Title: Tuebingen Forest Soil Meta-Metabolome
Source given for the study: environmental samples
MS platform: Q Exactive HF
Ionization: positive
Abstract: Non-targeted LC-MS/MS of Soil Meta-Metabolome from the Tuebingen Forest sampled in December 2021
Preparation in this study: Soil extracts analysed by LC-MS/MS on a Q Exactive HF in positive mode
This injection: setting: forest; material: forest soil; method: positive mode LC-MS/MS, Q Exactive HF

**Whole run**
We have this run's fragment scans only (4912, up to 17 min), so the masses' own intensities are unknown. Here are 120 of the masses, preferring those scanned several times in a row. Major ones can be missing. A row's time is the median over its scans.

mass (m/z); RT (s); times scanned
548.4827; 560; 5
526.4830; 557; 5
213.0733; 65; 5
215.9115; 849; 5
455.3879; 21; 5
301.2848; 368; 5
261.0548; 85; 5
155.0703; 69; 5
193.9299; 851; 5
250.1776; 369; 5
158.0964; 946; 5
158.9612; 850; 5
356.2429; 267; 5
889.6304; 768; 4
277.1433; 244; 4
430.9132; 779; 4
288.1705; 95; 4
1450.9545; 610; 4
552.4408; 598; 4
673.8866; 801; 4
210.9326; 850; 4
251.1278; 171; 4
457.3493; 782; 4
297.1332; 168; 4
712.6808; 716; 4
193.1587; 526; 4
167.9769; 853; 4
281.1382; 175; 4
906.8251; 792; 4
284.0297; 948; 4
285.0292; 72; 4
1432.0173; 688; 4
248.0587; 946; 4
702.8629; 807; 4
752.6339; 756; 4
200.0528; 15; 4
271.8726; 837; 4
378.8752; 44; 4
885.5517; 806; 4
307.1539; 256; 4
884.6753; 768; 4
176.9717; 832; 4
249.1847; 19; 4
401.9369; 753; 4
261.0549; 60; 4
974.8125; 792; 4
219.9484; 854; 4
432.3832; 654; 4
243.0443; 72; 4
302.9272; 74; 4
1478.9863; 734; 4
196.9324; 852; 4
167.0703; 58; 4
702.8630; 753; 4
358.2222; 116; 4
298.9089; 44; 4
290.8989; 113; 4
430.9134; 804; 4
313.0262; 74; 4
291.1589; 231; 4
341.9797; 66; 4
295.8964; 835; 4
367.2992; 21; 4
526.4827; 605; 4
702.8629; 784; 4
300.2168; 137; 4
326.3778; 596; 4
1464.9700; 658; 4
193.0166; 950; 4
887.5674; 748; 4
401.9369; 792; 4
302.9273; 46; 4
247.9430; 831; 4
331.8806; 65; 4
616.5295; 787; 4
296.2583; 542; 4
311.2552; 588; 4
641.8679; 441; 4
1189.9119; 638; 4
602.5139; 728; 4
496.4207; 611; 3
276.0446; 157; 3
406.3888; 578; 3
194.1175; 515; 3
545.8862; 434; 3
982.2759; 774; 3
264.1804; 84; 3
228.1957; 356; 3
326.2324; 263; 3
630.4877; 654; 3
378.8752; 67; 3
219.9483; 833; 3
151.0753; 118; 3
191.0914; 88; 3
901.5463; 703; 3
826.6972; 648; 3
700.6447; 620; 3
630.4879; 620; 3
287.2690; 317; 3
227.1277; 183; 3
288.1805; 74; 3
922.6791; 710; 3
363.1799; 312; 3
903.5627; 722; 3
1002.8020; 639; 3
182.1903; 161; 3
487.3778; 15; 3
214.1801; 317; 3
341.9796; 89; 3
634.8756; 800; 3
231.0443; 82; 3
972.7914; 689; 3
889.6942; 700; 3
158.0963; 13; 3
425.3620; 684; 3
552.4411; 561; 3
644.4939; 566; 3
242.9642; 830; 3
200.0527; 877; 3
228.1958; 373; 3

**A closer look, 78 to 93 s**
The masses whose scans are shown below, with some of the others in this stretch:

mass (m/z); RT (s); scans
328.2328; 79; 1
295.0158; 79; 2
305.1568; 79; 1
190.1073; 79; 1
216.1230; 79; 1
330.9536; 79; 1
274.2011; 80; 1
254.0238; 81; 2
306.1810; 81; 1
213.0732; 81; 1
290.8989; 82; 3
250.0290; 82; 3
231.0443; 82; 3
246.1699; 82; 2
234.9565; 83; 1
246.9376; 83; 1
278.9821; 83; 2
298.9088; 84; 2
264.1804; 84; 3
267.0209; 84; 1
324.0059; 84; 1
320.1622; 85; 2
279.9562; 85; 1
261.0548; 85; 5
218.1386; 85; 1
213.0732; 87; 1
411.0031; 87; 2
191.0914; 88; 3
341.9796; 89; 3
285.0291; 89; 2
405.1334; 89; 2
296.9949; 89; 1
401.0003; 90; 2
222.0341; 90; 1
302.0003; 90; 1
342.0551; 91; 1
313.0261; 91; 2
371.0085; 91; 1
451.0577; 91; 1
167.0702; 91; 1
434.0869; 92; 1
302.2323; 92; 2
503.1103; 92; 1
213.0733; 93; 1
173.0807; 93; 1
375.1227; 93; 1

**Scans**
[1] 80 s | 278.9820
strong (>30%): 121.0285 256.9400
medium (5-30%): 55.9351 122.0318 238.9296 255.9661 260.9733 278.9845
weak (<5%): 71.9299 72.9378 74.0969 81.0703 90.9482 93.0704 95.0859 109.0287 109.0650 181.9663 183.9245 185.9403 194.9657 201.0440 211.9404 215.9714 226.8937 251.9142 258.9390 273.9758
Likely inorganic or metal-containing ion.

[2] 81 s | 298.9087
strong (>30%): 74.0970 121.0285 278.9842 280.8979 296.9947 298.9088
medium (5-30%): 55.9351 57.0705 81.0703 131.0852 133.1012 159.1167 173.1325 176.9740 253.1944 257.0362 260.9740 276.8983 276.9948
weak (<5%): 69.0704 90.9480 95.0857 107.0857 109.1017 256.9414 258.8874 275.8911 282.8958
Losses from the precursor: H2O to 280.8979. Small ions: 81.0703 C6H9+, 74.0970 C4H12N+.

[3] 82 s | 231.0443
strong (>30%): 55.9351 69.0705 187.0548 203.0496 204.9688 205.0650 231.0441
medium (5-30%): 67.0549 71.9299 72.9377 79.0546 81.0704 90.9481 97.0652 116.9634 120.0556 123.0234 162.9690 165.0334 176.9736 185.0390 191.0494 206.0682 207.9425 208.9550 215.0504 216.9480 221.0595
Losses from the precursor: CO to 203.0496, CO2 to 187.0548, CH2O2 to 185.0390. Small ions: 97.0652 C6H9O+, 81.0704 C6H9+, 79.0546 C6H7+, 69.0705 C5H9+.

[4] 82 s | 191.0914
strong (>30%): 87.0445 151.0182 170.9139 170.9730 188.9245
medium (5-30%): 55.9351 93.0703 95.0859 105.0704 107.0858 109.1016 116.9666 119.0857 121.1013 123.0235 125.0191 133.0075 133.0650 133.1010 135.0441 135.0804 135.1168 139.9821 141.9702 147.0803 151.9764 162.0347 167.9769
Tentative composition C8H15O5+. A better scan would help confirm this. Much of the strong signal is not assigned to this ion.

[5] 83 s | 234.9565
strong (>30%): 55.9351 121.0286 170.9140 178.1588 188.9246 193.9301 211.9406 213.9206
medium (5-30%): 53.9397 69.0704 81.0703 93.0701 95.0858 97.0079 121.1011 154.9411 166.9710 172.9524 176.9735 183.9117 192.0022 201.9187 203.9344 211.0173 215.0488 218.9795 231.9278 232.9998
Probably not a sample metabolite as such: iron adduct ion, FeC5H8N2O3Cl+.

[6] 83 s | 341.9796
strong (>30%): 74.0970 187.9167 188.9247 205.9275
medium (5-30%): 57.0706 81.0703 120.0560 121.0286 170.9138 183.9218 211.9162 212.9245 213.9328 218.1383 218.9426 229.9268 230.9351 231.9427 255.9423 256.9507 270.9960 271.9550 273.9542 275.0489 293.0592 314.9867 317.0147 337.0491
Likely inorganic or metal-containing ion.

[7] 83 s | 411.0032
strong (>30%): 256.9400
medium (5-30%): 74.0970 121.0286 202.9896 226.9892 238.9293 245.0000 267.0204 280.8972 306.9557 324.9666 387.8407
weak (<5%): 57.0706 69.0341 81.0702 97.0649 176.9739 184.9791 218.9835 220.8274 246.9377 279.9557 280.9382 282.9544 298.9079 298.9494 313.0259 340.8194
Likely inorganic or metal-containing ion.

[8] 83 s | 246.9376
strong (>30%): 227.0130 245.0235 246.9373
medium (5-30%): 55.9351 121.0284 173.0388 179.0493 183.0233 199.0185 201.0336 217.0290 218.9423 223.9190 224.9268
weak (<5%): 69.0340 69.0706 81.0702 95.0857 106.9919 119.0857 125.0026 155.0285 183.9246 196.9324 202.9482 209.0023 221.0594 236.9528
Losses from the precursor: CO to 218.9423. Tentative composition C9H5KO2PS+. Much of the strong signal is not assigned to this ion.

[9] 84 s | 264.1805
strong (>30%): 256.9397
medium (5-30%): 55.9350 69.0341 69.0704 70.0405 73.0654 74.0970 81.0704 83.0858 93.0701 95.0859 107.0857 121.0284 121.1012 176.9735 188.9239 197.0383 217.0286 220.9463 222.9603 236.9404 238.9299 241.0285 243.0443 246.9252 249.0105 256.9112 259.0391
The ion is C12H26NO5+. Another ion of the same compound would help confirm this. Much of the strong signal is not assigned to this ion.

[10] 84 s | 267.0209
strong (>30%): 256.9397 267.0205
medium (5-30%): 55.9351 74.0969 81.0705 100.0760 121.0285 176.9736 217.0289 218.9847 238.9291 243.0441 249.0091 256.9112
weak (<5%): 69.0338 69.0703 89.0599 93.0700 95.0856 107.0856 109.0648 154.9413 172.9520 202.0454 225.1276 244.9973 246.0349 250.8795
No annotation.

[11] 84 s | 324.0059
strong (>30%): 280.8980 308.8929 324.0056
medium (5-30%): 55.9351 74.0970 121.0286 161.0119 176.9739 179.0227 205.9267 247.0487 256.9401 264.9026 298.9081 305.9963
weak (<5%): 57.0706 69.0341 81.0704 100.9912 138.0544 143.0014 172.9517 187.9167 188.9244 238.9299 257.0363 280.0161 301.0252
Losses from the precursor: H2O to 305.9963. Small ions: 74.0970 C4H12N+.

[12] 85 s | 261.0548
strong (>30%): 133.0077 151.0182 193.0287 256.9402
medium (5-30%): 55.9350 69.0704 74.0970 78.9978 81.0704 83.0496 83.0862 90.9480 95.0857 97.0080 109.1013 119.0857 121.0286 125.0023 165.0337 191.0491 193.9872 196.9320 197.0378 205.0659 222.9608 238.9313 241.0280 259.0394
Small ions: 95.0857 C7H11+, 83.0862 C6H11+, 83.0496 C5H7O+, 81.0704 C6H9+, 69.0704 C5H9+.

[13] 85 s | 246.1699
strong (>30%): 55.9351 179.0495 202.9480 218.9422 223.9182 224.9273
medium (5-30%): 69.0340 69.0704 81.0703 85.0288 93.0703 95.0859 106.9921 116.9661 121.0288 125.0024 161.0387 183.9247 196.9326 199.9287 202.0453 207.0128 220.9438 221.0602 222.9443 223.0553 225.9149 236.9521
Assigned product ions: 121.0288 C7H5O2+, 95.0859 C7H11+, 85.0288 C4H5O2+, 69.0704 C5H9+. Likely formula C12H20O4 ([M+NH4]+, ion C12H24NO4+). Much of the strong signal is not assigned to this ion.

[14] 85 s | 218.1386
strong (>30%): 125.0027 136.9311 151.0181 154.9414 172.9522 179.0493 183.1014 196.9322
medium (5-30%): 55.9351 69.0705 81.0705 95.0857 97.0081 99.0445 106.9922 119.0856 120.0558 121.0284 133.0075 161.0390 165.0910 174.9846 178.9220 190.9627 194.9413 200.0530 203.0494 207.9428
Losses from the precursor: H2O + NH3 to 183.1014. Fragments: 183.1014 C10H15O3+, 99.0445 C5H7O2+, 69.0705 C5H9+. Tentative composition C10H20NO4+. Much of the strong signal is not assigned to this ion.

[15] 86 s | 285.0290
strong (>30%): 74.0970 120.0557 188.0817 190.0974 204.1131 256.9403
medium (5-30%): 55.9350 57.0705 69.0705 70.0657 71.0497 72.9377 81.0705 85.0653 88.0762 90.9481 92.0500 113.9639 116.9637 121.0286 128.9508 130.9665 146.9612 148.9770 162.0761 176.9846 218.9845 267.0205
Probably not a sample metabolite as such: iron adduct ion, FeC10H15NO5+. A better scan would help confirm this.

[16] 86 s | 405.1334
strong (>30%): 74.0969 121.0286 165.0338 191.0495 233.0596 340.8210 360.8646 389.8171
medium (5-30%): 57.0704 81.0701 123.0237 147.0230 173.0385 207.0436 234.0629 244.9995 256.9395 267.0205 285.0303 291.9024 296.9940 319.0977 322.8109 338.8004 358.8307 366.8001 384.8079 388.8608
Small ions: 81.0701 C6H9+, 74.0969 C4H12N+, 57.0704 C4H9+.

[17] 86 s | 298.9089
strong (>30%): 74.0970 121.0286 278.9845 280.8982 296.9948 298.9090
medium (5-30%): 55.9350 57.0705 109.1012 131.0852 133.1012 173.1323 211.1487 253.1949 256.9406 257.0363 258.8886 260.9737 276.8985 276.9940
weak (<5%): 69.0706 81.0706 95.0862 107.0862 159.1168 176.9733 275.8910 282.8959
Losses from the precursor: H2O to 280.8982. Small ions: 74.0970 C4H12N+.

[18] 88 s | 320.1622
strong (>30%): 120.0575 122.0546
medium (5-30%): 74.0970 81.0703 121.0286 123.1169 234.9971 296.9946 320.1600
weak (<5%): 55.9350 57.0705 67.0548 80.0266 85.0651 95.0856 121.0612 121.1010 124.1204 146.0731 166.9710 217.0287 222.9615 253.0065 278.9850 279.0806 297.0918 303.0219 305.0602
Small ions: 123.1169 C9H15+, 81.0703 C6H9+, 74.0970 C4H12N+.

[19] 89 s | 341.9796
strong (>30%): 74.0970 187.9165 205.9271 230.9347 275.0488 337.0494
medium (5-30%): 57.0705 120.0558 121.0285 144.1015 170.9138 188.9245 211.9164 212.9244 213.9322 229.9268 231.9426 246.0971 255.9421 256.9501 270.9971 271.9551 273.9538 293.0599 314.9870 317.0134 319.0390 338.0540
Likely inorganic or metal-containing ion.

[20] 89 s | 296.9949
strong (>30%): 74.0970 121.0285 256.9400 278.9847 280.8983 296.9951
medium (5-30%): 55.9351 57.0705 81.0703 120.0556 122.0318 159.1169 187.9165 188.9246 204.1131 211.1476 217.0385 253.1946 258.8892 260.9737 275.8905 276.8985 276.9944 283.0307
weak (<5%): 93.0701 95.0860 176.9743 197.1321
Losses from the precursor: H2O to 278.9847, 2 H2O to 260.9737. Small ions: 81.0703 C6H9+, 74.0970 C4H12N+.

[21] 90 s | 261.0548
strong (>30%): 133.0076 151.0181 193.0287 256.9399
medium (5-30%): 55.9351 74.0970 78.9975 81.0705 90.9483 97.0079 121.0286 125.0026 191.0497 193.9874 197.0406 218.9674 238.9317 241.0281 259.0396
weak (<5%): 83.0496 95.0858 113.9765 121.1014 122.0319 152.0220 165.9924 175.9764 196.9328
Small ions: 81.0705 C6H9+.

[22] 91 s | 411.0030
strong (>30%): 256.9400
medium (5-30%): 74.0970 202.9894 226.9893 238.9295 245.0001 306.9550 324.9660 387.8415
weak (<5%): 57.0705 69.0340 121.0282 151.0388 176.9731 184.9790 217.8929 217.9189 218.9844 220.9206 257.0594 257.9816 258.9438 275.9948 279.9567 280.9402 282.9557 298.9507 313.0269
Likely inorganic or metal-containing ion.

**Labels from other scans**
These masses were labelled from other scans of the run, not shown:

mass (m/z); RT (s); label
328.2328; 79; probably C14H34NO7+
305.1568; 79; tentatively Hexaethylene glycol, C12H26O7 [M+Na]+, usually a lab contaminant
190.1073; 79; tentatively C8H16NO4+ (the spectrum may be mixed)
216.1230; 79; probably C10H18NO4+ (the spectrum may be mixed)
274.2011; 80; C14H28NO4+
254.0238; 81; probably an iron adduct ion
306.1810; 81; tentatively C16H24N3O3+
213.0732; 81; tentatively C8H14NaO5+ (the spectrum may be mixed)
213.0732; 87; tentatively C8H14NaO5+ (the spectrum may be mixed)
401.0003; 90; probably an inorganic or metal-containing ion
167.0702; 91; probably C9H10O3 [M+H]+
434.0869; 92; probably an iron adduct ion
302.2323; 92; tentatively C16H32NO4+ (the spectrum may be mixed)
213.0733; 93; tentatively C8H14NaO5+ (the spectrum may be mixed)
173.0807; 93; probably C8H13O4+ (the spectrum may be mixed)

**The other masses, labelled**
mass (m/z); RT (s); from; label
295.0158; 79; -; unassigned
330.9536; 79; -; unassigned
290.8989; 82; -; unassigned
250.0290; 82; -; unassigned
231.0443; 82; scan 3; unassigned
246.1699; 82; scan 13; probably C12H20O4 [M+NH4]+ (the spectrum may be mixed)
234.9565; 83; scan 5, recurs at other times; probably an iron adduct ion (perhaps background, or a peak's tail)
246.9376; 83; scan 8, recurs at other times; tentatively C9H5KO2PS+ (the spectrum may be mixed) (perhaps background, or a peak's tail)
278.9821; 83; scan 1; probably an inorganic or metal-containing ion
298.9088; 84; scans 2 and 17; unassigned
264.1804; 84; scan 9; probably C12H26NO5+ (the spectrum may be mixed)
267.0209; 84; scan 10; unassigned
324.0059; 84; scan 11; unassigned
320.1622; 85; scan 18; unassigned
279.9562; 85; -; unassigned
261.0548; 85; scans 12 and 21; unassigned
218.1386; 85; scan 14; tentatively C10H20NO4+ (the spectrum may be mixed)
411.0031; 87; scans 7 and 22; probably an inorganic or metal-containing ion
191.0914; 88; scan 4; tentatively C8H15O5+ (the spectrum may be mixed)
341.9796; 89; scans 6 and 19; probably an inorganic or metal-containing ion
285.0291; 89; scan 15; probably an iron adduct ion
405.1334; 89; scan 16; unassigned
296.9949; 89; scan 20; unassigned
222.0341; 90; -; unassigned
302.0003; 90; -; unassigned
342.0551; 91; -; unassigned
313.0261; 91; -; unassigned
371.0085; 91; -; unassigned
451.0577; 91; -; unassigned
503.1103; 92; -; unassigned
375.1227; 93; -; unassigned